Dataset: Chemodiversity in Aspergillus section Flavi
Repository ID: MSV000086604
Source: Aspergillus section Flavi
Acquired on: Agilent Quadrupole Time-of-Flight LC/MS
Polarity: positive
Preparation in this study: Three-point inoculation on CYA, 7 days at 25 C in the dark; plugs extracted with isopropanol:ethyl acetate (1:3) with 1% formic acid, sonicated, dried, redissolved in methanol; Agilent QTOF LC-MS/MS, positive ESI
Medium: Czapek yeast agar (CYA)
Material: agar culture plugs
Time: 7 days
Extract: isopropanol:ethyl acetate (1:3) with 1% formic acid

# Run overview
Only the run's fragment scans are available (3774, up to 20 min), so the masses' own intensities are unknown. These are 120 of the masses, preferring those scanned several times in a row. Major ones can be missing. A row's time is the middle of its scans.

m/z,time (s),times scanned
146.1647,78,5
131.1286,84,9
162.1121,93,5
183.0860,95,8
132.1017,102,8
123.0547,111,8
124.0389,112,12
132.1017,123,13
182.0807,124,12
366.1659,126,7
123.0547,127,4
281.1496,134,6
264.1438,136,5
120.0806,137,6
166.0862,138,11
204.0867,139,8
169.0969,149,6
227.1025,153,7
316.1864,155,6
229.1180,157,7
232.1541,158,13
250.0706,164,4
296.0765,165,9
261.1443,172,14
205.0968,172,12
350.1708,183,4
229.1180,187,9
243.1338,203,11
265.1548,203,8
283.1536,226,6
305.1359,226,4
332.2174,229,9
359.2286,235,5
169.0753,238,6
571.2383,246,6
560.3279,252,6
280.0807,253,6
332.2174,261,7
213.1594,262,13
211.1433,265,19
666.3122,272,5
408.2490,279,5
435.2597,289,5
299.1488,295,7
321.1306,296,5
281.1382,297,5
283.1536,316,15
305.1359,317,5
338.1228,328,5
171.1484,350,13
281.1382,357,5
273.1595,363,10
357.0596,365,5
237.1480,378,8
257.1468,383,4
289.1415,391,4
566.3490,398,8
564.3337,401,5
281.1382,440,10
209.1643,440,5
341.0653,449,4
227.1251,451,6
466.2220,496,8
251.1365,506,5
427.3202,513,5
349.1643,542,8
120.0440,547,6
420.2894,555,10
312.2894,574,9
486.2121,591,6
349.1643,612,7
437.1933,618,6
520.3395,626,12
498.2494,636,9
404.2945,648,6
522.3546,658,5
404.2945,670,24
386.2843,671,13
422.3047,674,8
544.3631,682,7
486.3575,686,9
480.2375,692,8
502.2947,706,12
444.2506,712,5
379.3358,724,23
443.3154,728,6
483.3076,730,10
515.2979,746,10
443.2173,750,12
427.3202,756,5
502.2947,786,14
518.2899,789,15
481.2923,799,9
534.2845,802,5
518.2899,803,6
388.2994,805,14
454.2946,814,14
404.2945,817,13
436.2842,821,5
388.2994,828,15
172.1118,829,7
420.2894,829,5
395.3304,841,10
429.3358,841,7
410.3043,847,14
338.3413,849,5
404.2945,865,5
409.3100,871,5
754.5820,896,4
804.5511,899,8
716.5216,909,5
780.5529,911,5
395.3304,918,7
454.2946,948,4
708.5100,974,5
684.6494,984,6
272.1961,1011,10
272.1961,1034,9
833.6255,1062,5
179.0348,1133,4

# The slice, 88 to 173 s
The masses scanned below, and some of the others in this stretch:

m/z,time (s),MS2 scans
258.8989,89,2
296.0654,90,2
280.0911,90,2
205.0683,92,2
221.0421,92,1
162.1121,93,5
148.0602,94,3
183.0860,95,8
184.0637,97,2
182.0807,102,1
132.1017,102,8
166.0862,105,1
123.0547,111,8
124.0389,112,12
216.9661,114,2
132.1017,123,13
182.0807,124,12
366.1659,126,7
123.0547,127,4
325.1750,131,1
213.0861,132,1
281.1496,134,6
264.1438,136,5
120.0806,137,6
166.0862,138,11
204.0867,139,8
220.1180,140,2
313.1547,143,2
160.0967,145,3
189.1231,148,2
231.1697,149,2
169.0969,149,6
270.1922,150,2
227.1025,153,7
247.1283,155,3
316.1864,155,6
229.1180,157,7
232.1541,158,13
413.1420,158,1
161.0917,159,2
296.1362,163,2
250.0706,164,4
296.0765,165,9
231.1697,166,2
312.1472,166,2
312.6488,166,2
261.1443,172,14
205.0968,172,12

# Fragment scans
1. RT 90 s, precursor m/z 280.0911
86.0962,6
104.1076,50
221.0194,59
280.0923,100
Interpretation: Composition C8H20NNaO6P+; not identified further. A better scan would help confirm this.

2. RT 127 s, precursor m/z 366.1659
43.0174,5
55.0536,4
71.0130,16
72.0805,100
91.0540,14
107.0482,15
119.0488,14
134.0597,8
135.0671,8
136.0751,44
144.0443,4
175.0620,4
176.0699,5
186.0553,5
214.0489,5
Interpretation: Ion C17H24N3O6+, likely [M+H]+ of C17H23N3O6; structure open. (p = 0.88). Class: Carboxylic acids and derivatives.
Peaks:
186.0553 C11H8NO2+ loss of C6H16N2O4
176.0699 C10H10NO2+ loss of C7H14N2O4
144.0443 C9H6NO+
136.0751 C8H10NO+
134.0597 C8H8NO+
119.0488 C8H7O+
107.0482 C7H7O+
91.0540 C7H7+
72.0805 C4H10N+
71.0130 C3H3O2+
55.0536 C4H7+
43.0174 C2H3O+
Ranked candidates for C17H23N3O6 [M+H]+:
Cathestatin B, NCCCCNC(=O)C(Cc1ccc(O)cc1)NC(=O)C1OC1C(=O)O, p=0.49
not listed, p=0.51

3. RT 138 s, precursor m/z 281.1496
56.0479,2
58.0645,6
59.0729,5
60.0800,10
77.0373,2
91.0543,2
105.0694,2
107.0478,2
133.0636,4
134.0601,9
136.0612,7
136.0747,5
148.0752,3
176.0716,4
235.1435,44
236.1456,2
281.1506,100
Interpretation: Tentative composition C14H21N2O4+. (p = 0.90). Class: Carboxylic acids and derivatives.
Peaks:
281.1506 precursor
235.1435 C13H19N2O2+ loss of CH2O2
148.0752 C9H10NO+ loss of C5H11NO3
136.0747 C8H10NO+ loss of C6H11NO3
134.0601 C8H8NO+ loss of C6H13NO3
133.0636 C9H9O+ loss of C5H12N2O3
105.0694 C8H9+ loss of C6H12N2O4
91.0543 C7H7+ loss of C7H14N2O4
60.0800 C3H10N+
58.0645 C3H8N+
Ranked candidates for C14H20N2O4 [M+H]+:
CCC(C)C(N=Cc1c(CO)cnc(C)c1O)C(=O)O, p=0.16
Val-Tyr, CC(C)C(N)C(=O)NC(Cc1ccc(O)cc1)C(=O)O, p=0.03
not listed, p=0.81

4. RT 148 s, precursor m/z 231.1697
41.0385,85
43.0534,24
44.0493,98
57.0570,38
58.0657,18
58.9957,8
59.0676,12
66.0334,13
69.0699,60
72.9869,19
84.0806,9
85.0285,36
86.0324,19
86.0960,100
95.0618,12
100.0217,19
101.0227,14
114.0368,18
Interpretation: Ion C11H23N2O3+, likely [M+H]+ of C11H22N2O3; structure open. (p = 0.94). Class: Carboxylic acids and derivatives.
Peaks:
101.0227 C4H5O3+ loss of C7H18N2
86.0960 C5H12N+ loss of C6H11NO3
85.0285 C4H5O2+ loss of C7H18N2O
84.0806 C5H10N+ loss of C6H13NO3
69.0699 C5H9+ loss of C6H14N2O3
66.0334 C4H4N+
58.0657 C3H8N+ loss of C8H15NO3
44.0493 C2H6N+ loss of C9H17NO3
43.0534 C3H7+ loss of C8H16N2O3
41.0385 C3H5+ loss of C8H18N2O3

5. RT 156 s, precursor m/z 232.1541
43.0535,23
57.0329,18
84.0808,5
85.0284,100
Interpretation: Composition C11H22NO4+; not identified further. (p = 0.98). Class: Fatty Acyls. A better scan would help confirm this.
Peaks:
85.0284 C4H5O2+ loss of C7H17NO2
84.0808 C5H10N+ loss of C6H12O4
57.0329 C3H5O+ loss of C8H17NO3
43.0535 C3H7+ loss of C8H15NO4

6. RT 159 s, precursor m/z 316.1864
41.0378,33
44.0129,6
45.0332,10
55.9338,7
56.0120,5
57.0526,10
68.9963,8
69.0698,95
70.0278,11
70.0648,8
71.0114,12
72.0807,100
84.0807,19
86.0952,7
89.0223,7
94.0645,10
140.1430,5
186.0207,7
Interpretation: Ion C14H26N3O5+, likely [M+H]+ of C14H25N3O5; structure open. (p = 0.86). Class: Carboxylic acids and derivatives.
Peaks:
140.1430 C9H18N+ loss of C5H8N2O5
94.0645 C6H8N+
89.0223 C3H5O3+
84.0807 C5H10N+
72.0807 C4H10N+
70.0648 C4H8N+
70.0278 C3H4NO+
69.0698 C5H9+
68.9963 C3HO2+
56.0120 C2H2NO+
45.0332 C2H5O+
44.0129 CH2NO+
41.0378 C3H5+
Ranked candidates for C14H25N3O5 [M+H]+:
CC(C)CC(NC(=O)C1OC1C(=O)O)C(=O)NCCCCN, p=0.44
CCC(C)C(NC(=O)C1OC1C(=O)O)C(=O)NCCCCN, p=0.26
not listed, p=0.30

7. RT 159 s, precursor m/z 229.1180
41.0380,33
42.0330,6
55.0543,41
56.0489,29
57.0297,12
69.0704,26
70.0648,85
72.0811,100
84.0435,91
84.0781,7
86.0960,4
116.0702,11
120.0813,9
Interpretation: Ion C10H17N2O4+, likely [M+H]+ of C10H16N2O4; structure open. (p = 0.74). Class: Carboxylic acids and derivatives.
Peaks:
120.0813 C8H10N+ loss of C2H7NO4
116.0702 C5H10NO2+ loss of C5H7NO2
86.0960 C5H12N+ loss of C5H5NO4
84.0435 C4H6NO+ loss of C6H11NO3
72.0811 C4H10N+ loss of C6H7NO4
70.0648 C4H8N+ loss of C6H9NO4
69.0704 C5H9+ loss of C5H8N2O4
56.0489 C3H6N+ loss of C7H11NO4
55.0543 C4H7+ loss of C6H10N2O4
42.0330 C2H4N+ loss of C8H13NO4
41.0380 C3H5+ loss of C7H12N2O4
Ranked candidates:
H-glu-val-oh, CC(C)C(NC(=O)C(N)CCC(=O)O)C(=O)O as [M+H-H2O]+, p=0.07
3-(3,6-dioxo-5-propan-2-ylpiperazin-2-yl)propanoic acid, CC(C)C1NC(=O)C(CCC(=O)O)NC1=O as [M+H]+, p=0.05
Pyroglutamylvaline, CC(C)C(NC(=O)C1CCC(=O)N1)C(=O)O as [M+H]+, p=0.04
not listed, p=0.84

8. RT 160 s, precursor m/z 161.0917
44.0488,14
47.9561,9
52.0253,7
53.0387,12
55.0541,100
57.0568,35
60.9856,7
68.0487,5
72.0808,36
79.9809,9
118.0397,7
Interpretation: Likely N-carbamoyl-valine, CC(C)C(NC(N)=O)C(=O)O (C6H12N2O3, [M+H]+). (p = 0.76). Class: Carboxylic acids and derivatives.
Peaks:
72.0808 C4H10N+ valine immonium
68.0487 C4H6N+ loss of C2H7NO3
55.0541 C4H7+ loss of C2H6N2O3
53.0387 C4H5+ loss of C2H8N2O3
44.0488 C2H6N+ loss of C4H7NO3
Ranked candidates for C6H12N2O3 [M+H]+:
N-carbamoyl-valine, CC(C)C(NC(N)=O)C(=O)O, p=0.76
not listed, p=0.24

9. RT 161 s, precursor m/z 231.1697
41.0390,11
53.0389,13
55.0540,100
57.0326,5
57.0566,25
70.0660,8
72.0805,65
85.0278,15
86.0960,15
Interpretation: [M+H]+ of C11H22N2O3; a weak lead is Valylleucine, CC(C)CC(NC(=O)C(N)C(C)C)C(=O)O or something close to it. (p = 0.58). Class: Carboxylic acids and derivatives.
Peaks:
86.0960 C5H12N+ loss of C6H11NO3
85.0278 C4H5O2+ loss of C7H18N2O
72.0805 C4H10N+ loss of C7H13NO3
57.0326 C3H5O+ loss of C8H18N2O2
55.0540 C4H7+ loss of C7H16N2O3
53.0389 C4H5+ loss of C7H18N2O3
41.0390 C3H5+ loss of C8H18N2O3

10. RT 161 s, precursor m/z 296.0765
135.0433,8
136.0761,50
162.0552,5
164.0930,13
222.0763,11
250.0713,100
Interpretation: Tentatively O=C(O)C(Cc1ccc(O)cc1)NC(=O)C1OC1C(=O)O (C13H13NO7, [M+H]+). A better scan would help confirm this. (p = 0.53).
Peaks:
250.0713 C12H12NO5+ loss of CH2O2
222.0763 C11H12NO4+ loss of C2H2O3
162.0552 C9H8NO2+ loss of C4H6O5
136.0761 C8H10NO+ loss of C5H4O6
135.0433 C8H7O2+ loss of C5H7NO5
Ranked candidates for C13H13NO7 [M+H]+:
O=C(O)C(Cc1ccc(O)cc1)NC(=O)C1OC1C(=O)O, p=0.53
not listed, p=0.47

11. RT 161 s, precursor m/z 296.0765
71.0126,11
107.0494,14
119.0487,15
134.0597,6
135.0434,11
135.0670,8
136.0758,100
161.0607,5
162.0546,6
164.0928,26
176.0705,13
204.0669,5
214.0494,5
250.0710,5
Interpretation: Tentatively O=C(O)C(Cc1ccc(O)cc1)NC(=O)C1OC1C(=O)O (C13H13NO7, [M+H]+). (p = 0.57).
Peaks:
250.0710 C12H12NO5+ loss of CH2O2
214.0494 C12H8NO3+
176.0705 C10H10NO2+ loss of C3H4O5
162.0546 C9H8NO2+ loss of C4H6O5
136.0758 C8H10NO+ loss of C5H4O6
135.0434 C8H7O2+ loss of C5H7NO5
134.0597 C8H8NO+ loss of C5H6O6
119.0487 C8H7O+ loss of C5H7NO6
107.0494 C7H7O+ loss of C6H7NO6
71.0126 C3H3O2+
Ranked candidates for C13H13NO7 [M+H]+:
O=C(O)C(Cc1ccc(O)cc1)NC(=O)C1OC1C(=O)O, p=0.57
not listed, p=0.43

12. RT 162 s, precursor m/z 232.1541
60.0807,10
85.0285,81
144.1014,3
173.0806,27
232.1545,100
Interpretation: Composition C11H22NO4+; not identified further. (p = 1.00). Class: Fatty Acyls.
Peaks:
232.1545 precursor
173.0806 C8H13O4+ loss of C3H9N
144.1014 C7H14NO2+ loss of C4H8O2
85.0285 C4H5O2+ loss of C7H17NO2
60.0807 C3H10N+ loss of C8H12O4

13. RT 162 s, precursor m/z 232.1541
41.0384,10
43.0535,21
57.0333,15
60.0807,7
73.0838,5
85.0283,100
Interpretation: Composition C11H22NO4+; not identified further. (p = 1.00). Class: Fatty Acyls.
Peaks:
85.0283 C4H5O2+ loss of C7H17NO2
60.0807 C3H10N+ loss of C8H12O4
57.0333 C3H5O+ loss of C8H17NO3
43.0535 C3H7+ loss of C8H15NO4
41.0384 C3H5+ loss of C8H17NO4

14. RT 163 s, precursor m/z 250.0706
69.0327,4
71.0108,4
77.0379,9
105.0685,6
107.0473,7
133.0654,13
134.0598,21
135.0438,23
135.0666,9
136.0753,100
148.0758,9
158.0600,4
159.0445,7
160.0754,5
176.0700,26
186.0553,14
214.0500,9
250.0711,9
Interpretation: Composition C12H12NO5+; not identified further. (p = 0.96).
Peaks:
250.0711 precursor
214.0500 C12H8NO3+ loss of 2 H2O
186.0553 C11H8NO2+ loss of CH2O2 + H2O
176.0700 C10H10NO2+ loss of C2H2O3
160.0754 C10H10NO+ loss of C2H2O4
159.0445 C10H7O2+ loss of C2H5NO3
158.0600 C10H8NO+ loss of C2H4O4
148.0758 C9H10NO+ loss of C3H2O4
136.0753 C8H10NO+ loss of C4H2O4
135.0438 C8H7O2+ loss of C4H5NO3
134.0598 C8H8NO+ loss of C4H4O4
133.0654 C9H9O+ loss of C3H3NO4
77.0379 C6H5+ loss of C6H7NO5
69.0327 C4H5O+ loss of C8H7NO4

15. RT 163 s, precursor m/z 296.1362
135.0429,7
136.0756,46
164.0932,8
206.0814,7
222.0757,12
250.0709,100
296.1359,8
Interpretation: Tentative composition C12H18N5O4+. A better scan would help confirm this.

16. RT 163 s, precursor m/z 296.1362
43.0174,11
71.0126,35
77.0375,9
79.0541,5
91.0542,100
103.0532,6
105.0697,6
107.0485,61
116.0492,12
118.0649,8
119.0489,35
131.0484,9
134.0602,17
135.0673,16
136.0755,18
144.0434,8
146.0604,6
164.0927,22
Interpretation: Tentative composition C12H18N5O4+. A better scan would help confirm this. (p = 0.60).
Peaks:
164.0927 C7H10N5+ loss of C5H8O4
146.0604 C9H8NO+ loss of C3H10N4O3
144.0434 C9H6NO+ loss of C3H12N4O3
136.0755 C8H10NO+ loss of C4H8N4O3
135.0673 C8H9NO+•
134.0602 C8H8NO+ loss of C4H10N4O3
131.0484 C9H7O+ loss of C3H11N5O3
119.0489 C8H7O+ loss of C4H11N5O3
118.0649 C8H8N+ loss of C4H10N4O4
116.0492 C8H6N+ loss of C4H12N4O4
107.0485 C7H7O+ loss of C5H11N5O3
105.0697 C8H9+ loss of C4H9N5O4
103.0532 C8H7+ loss of C4H11N5O4
91.0542 C7H7+
79.0541 C6H7+
77.0375 C6H5+
71.0126 C3H3O2+
43.0174 C2H3O+
Ranked candidates for C12H17N5O4 [M+H]+:
N6,N6-Dimethyladenosine, CN(C)c1ncnc2c1ncn2C1OC(CO)C(O)C1O, p=0.30
not listed, p=0.70

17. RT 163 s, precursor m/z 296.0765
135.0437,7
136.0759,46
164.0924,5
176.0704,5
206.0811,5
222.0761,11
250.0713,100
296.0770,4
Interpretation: Ion C13H14NO7+, likely [M+H]+ of C13H13NO7; structure open. A better scan would help confirm this. (p = 0.78).
Peaks:
296.0770 precursor
250.0713 C12H12NO5+ loss of CH2O2
222.0761 C11H12NO4+ loss of C2H2O3
206.0811 C11H12NO3+ loss of C2H2O4
176.0704 C10H10NO2+ loss of C3H4O5
136.0759 C8H10NO+ loss of C5H4O6
135.0437 C8H7O2+ loss of C5H7NO5
Ranked candidates for C13H13NO7 [M+H]+:
O=C(O)C(Cc1ccc(O)cc1)NC(=O)C1OC1C(=O)O, p=0.10
not listed, p=0.90

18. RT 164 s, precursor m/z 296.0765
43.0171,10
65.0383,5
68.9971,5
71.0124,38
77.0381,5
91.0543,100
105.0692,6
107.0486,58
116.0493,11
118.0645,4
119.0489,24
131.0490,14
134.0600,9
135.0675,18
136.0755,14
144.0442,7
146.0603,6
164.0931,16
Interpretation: Ion C13H14NO7+, likely [M+H]+ of C13H13NO7; structure open. (p = 0.83).
Peaks:
146.0603 C9H8NO+ loss of C4H6O6
144.0442 C9H6NO+ loss of C4H8O6
136.0755 C8H10NO+ loss of C5H4O6
135.0675 C8H9NO+•
134.0600 C8H8NO+ loss of C5H6O6
131.0490 C9H7O+ loss of C4H7NO6
119.0489 C8H7O+ loss of C5H7NO6
118.0645 C8H8N+ loss of C5H6O7
116.0493 C8H6N+ loss of C5H8O7
107.0486 C7H7O+ loss of C6H7NO6
105.0692 C8H9+ loss of C5H5NO7
91.0543 C7H7+
77.0381 C6H5+
71.0124 C3H3O2+
68.9971 C3HO2+
65.0383 C5H5+
43.0171 C2H3O+
Ranked candidates for C13H13NO7 [M+H]+:
O=C(O)C(Cc1ccc(O)cc1)NC(=O)C1OC1C(=O)O, p=0.13
not listed, p=0.87

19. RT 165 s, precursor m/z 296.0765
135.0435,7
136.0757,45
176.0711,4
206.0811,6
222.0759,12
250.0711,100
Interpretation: Tentatively O=C(O)C(Cc1ccc(O)cc1)NC(=O)C1OC1C(=O)O (C13H13NO7, [M+H]+). A better scan would help confirm this. (p = 0.53).
Peaks:
250.0711 C12H12NO5+ loss of CH2O2
222.0759 C11H12NO4+ loss of C2H2O3
206.0811 C11H12NO3+ loss of C2H2O4
176.0711 C10H10NO2+ loss of C3H4O5
136.0757 C8H10NO+ loss of C5H4O6
135.0435 C8H7O2+ loss of C5H7NO5
Ranked candidates for C13H13NO7 [M+H]+:
O=C(O)C(Cc1ccc(O)cc1)NC(=O)C1OC1C(=O)O, p=0.53
not listed, p=0.47

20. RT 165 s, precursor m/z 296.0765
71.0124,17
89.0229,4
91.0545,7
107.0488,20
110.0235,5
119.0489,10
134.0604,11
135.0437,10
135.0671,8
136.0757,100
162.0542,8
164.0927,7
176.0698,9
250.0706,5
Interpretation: Tentatively O=C(O)C(Cc1ccc(O)cc1)NC(=O)C1OC1C(=O)O (C13H13NO7, [M+H]+). (p = 0.58).
Peaks:
250.0706 C12H12NO5+ loss of CH2O2
176.0698 C10H10NO2+ loss of C3H4O5
162.0542 C9H8NO2+ loss of C4H6O5
136.0757 C8H10NO+ loss of C5H4O6
135.0437 C8H7O2+ loss of C5H7NO5
134.0604 C8H8NO+ loss of C5H6O6
119.0489 C8H7O+ loss of C5H7NO6
110.0235 C5H4NO2+ loss of C8H10O5
107.0488 C7H7O+ loss of C6H7NO6
91.0545 C7H7+
89.0229 C3H5O3+
71.0124 C3H3O2+
Ranked candidates for C13H13NO7 [M+H]+:
O=C(O)C(Cc1ccc(O)cc1)NC(=O)C1OC1C(=O)O, p=0.58
not listed, p=0.42

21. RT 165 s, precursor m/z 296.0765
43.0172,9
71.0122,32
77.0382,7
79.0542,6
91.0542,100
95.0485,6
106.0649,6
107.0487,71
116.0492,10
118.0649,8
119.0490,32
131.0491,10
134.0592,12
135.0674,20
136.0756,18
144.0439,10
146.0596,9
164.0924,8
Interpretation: Ion C13H14NO7+, likely [M+H]+ of C13H13NO7; structure open. (p = 0.84).
Peaks:
146.0596 C9H8NO+ loss of C4H6O6
144.0439 C9H6NO+ loss of C4H8O6
136.0756 C8H10NO+ loss of C5H4O6
135.0674 C8H9NO+•
134.0592 C8H8NO+ loss of C5H6O6
131.0491 C9H7O+ loss of C4H7NO6
119.0490 C8H7O+ loss of C5H7NO6
118.0649 C8H8N+ loss of C5H6O7
116.0492 C8H6N+ loss of C5H8O7
107.0487 C7H7O+ loss of C6H7NO6
106.0649 C7H8N+ loss of C6H6O7
95.0485 C6H7O+
91.0542 C7H7+
79.0542 C6H7+
77.0382 C6H5+
71.0122 C3H3O2+
43.0172 C2H3O+
Ranked candidates for C13H13NO7 [M+H]+:
O=C(O)C(Cc1ccc(O)cc1)NC(=O)C1OC1C(=O)O, p=0.13
not listed, p=0.87

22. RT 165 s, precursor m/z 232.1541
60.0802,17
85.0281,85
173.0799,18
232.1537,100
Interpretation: CAR 4:0, C11H22NO4, [M]+ (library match). Belongs to acylcarnitine.
Peaks:
232.1537 precursor
173.0799 C8H13O4+ loss of C3H9N
85.0281 C4H5O2+ loss of C7H17NO2
60.0802 C3H10N+ loss of C8H12O4

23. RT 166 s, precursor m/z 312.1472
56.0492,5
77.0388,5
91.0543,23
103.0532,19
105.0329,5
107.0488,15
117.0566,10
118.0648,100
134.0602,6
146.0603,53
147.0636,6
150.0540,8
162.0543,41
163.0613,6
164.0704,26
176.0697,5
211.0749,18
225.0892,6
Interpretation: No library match. Formula: undetermined. Low-mass fragments fit 118.0648 C8H8N+, 103.0532 C8H7+, 91.0543 C7H7+, 77.0388 C6H5+, 56.0492 C3H6N+. Often a marker: 91.0543 (benzyl or tropylium); isomers are possible.

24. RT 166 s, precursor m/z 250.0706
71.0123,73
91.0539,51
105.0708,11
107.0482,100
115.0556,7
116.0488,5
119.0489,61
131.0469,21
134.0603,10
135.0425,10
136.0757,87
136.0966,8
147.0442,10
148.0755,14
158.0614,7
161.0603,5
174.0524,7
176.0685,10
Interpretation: Tentative composition C12H12NO5+. (p = 0.81).
Peaks:
161.0603 C10H9O2+ loss of C2H3NO3
148.0755 C9H10NO+ loss of C3H2O4
147.0442 C9H7O2+ loss of C3H5NO3
136.0757 C8H10NO+ loss of C4H2O4
134.0603 C8H8NO+ loss of C4H4O4
119.0489 C8H7O+ loss of C4H5NO4
116.0488 C8H6N+ loss of C4H6O5
107.0482 C7H7O+ loss of C5H5NO4
91.0539 C7H7+ loss of C5H5NO5
71.0123 C3H3O2+ loss of C9H9NO3

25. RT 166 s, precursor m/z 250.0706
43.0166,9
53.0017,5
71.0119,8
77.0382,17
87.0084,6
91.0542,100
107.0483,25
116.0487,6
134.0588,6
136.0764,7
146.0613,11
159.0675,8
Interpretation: Composition C12H12NO5+; not identified further. A better scan would help confirm this. (p = 0.94).
Peaks:
134.0588 C8H8NO+ loss of C4H4O4
116.0487 C8H6N+ loss of C4H6O5
107.0483 C7H7O+ loss of C5H5NO4
91.0542 C7H7+ loss of C5H5NO5
87.0084 C3H3O3+ loss of C9H9NO2
77.0382 C6H5+ loss of C6H7NO5
71.0119 C3H3O2+ loss of C9H9NO3
53.0017 C3HO+ loss of C9H11NO4

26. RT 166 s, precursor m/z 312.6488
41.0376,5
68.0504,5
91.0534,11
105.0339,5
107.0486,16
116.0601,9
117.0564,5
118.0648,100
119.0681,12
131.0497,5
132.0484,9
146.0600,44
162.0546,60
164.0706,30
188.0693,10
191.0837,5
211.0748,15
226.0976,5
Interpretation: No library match. Formula: undetermined. Low-mass fragments fit 91.0534 C7H7+.

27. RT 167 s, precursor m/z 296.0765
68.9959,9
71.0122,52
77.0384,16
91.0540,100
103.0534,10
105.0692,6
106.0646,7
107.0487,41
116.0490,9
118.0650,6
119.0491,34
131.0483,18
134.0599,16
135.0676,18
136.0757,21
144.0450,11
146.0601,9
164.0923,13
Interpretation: Ion C13H14NO7+, likely [M+H]+ of C13H13NO7; structure open. (p = 0.83).
Peaks:
146.0601 C9H8NO+ loss of C4H6O6
144.0450 C9H6NO+ loss of C4H8O6
136.0757 C8H10NO+ loss of C5H4O6
135.0676 C8H9NO+•
134.0599 C8H8NO+ loss of C5H6O6
131.0483 C9H7O+ loss of C4H7NO6
119.0491 C8H7O+ loss of C5H7NO6
118.0650 C8H8N+ loss of C5H6O7
116.0490 C8H6N+ loss of C5H8O7
107.0487 C7H7O+ loss of C6H7NO6
106.0646 C7H8N+ loss of C6H6O7
105.0692 C8H9+ loss of C5H5NO7
103.0534 C8H7+ loss of C5H7NO7
91.0540 C7H7+
77.0384 C6H5+
71.0122 C3H3O2+
Ranked candidates for C13H13NO7 [M+H]+:
O=C(O)C(Cc1ccc(O)cc1)NC(=O)C1OC1C(=O)O, p=0.13
not listed, p=0.87

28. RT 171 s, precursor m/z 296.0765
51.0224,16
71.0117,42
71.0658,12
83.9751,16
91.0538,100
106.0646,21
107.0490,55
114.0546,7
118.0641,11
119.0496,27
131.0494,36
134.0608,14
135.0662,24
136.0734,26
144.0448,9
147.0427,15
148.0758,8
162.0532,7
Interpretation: Ion C13H14NO7+, likely [M+H]+ of C13H13NO7; structure open. (p = 0.81).
Peaks:
148.0758 C9H10NO+ loss of C4H4O6
144.0448 C9H6NO+ loss of C4H8O6
131.0494 C9H7O+ loss of C4H7NO6
119.0496 C8H7O+ loss of C5H7NO6
118.0641 C8H8N+ loss of C5H6O7
114.0546 C5H8NO2+ loss of C8H6O5
107.0490 C7H7O+ loss of C6H7NO6
106.0646 C7H8N+ loss of C6H6O7
91.0538 C7H7+
71.0117 C3H3O2+
51.0224 C4H3+
Ranked candidates for C13H13NO7 [M+H]+:
O=C(O)C(Cc1ccc(O)cc1)NC(=O)C1OC1C(=O)O, p=0.12
not listed, p=0.88

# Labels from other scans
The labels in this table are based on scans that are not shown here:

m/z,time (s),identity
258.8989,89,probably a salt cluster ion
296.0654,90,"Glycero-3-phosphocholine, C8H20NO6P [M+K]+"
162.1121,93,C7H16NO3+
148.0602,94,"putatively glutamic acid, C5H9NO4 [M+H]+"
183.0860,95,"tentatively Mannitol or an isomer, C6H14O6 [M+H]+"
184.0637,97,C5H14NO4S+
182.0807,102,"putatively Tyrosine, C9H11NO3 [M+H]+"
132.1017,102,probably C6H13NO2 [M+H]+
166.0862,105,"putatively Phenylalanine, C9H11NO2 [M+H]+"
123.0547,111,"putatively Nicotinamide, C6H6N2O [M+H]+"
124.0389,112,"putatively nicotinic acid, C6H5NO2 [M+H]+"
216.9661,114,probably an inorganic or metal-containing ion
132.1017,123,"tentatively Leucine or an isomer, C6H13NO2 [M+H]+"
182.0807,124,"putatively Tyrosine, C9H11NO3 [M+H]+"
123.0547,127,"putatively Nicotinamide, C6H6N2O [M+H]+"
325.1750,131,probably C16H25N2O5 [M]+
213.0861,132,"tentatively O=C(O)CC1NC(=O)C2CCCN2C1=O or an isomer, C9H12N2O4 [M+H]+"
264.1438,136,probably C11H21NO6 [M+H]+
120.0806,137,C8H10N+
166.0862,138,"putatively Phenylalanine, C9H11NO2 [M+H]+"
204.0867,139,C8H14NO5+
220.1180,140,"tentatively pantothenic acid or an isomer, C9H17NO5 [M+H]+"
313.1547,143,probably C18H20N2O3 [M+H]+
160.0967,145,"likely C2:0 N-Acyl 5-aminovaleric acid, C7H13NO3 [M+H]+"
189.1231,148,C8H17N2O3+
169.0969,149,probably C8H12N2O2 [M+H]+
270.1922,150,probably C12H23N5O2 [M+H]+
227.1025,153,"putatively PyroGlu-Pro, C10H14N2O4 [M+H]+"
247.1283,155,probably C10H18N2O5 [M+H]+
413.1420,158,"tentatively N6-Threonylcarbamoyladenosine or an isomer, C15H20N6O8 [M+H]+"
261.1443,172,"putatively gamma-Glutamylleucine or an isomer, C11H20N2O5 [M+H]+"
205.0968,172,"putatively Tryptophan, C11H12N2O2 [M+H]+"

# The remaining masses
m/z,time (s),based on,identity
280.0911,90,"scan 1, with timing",probably [M+Na]+ of the molecule that gives 296.0654 (Glycero-3-phosphocholine)
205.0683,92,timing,probably [M+Na]+ of the molecule that gives 183.0860 (tentatively Mannitol or an isomer)
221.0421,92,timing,probably [M+K]+ of the molecule that gives 183.0860 (tentatively Mannitol or an isomer)
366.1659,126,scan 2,probably C17H23N3O6 [M+H]+
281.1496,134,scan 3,tentatively C14H21N2O4+
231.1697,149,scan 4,probably C11H22N2O3 [M+H]+
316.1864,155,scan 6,probably C14H25N3O5 [M+H]+
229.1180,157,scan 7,probably C10H16N2O4 [M+H]+
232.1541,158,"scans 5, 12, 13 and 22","putatively CAR 4:0, C11H22NO4 [M]+"
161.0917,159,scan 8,"likely N-carbamoyl-valine, C6H12N2O3 [M+H]+"
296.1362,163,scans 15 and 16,tentatively C12H18N5O4+
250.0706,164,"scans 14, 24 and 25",C12H12NO5+
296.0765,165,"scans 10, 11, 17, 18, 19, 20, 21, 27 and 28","tentatively O=C(O)C(Cc1ccc(O)cc1)NC(=O)C1OC1C(=O)O, C13H13NO7 [M+H]+"
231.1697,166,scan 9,"tentatively Valylleucine or an isomer, C11H22N2O3 [M+H]+"
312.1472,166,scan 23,unknown
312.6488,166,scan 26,unknown

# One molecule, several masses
- At 90 s, 2 masses probably come from one molecule, Glycero-3-phosphocholine (C8H20NO6P): 296.0654 [M+K]+ and 280.0911 [M+Na]+.
- At 95 s, 3 masses probably come from one molecule, tentatively Mannitol or an isomer (C6H14O6): 183.0860 [M+H]+, 205.0683 [M+Na]+ and 221.0421 [M+K]+.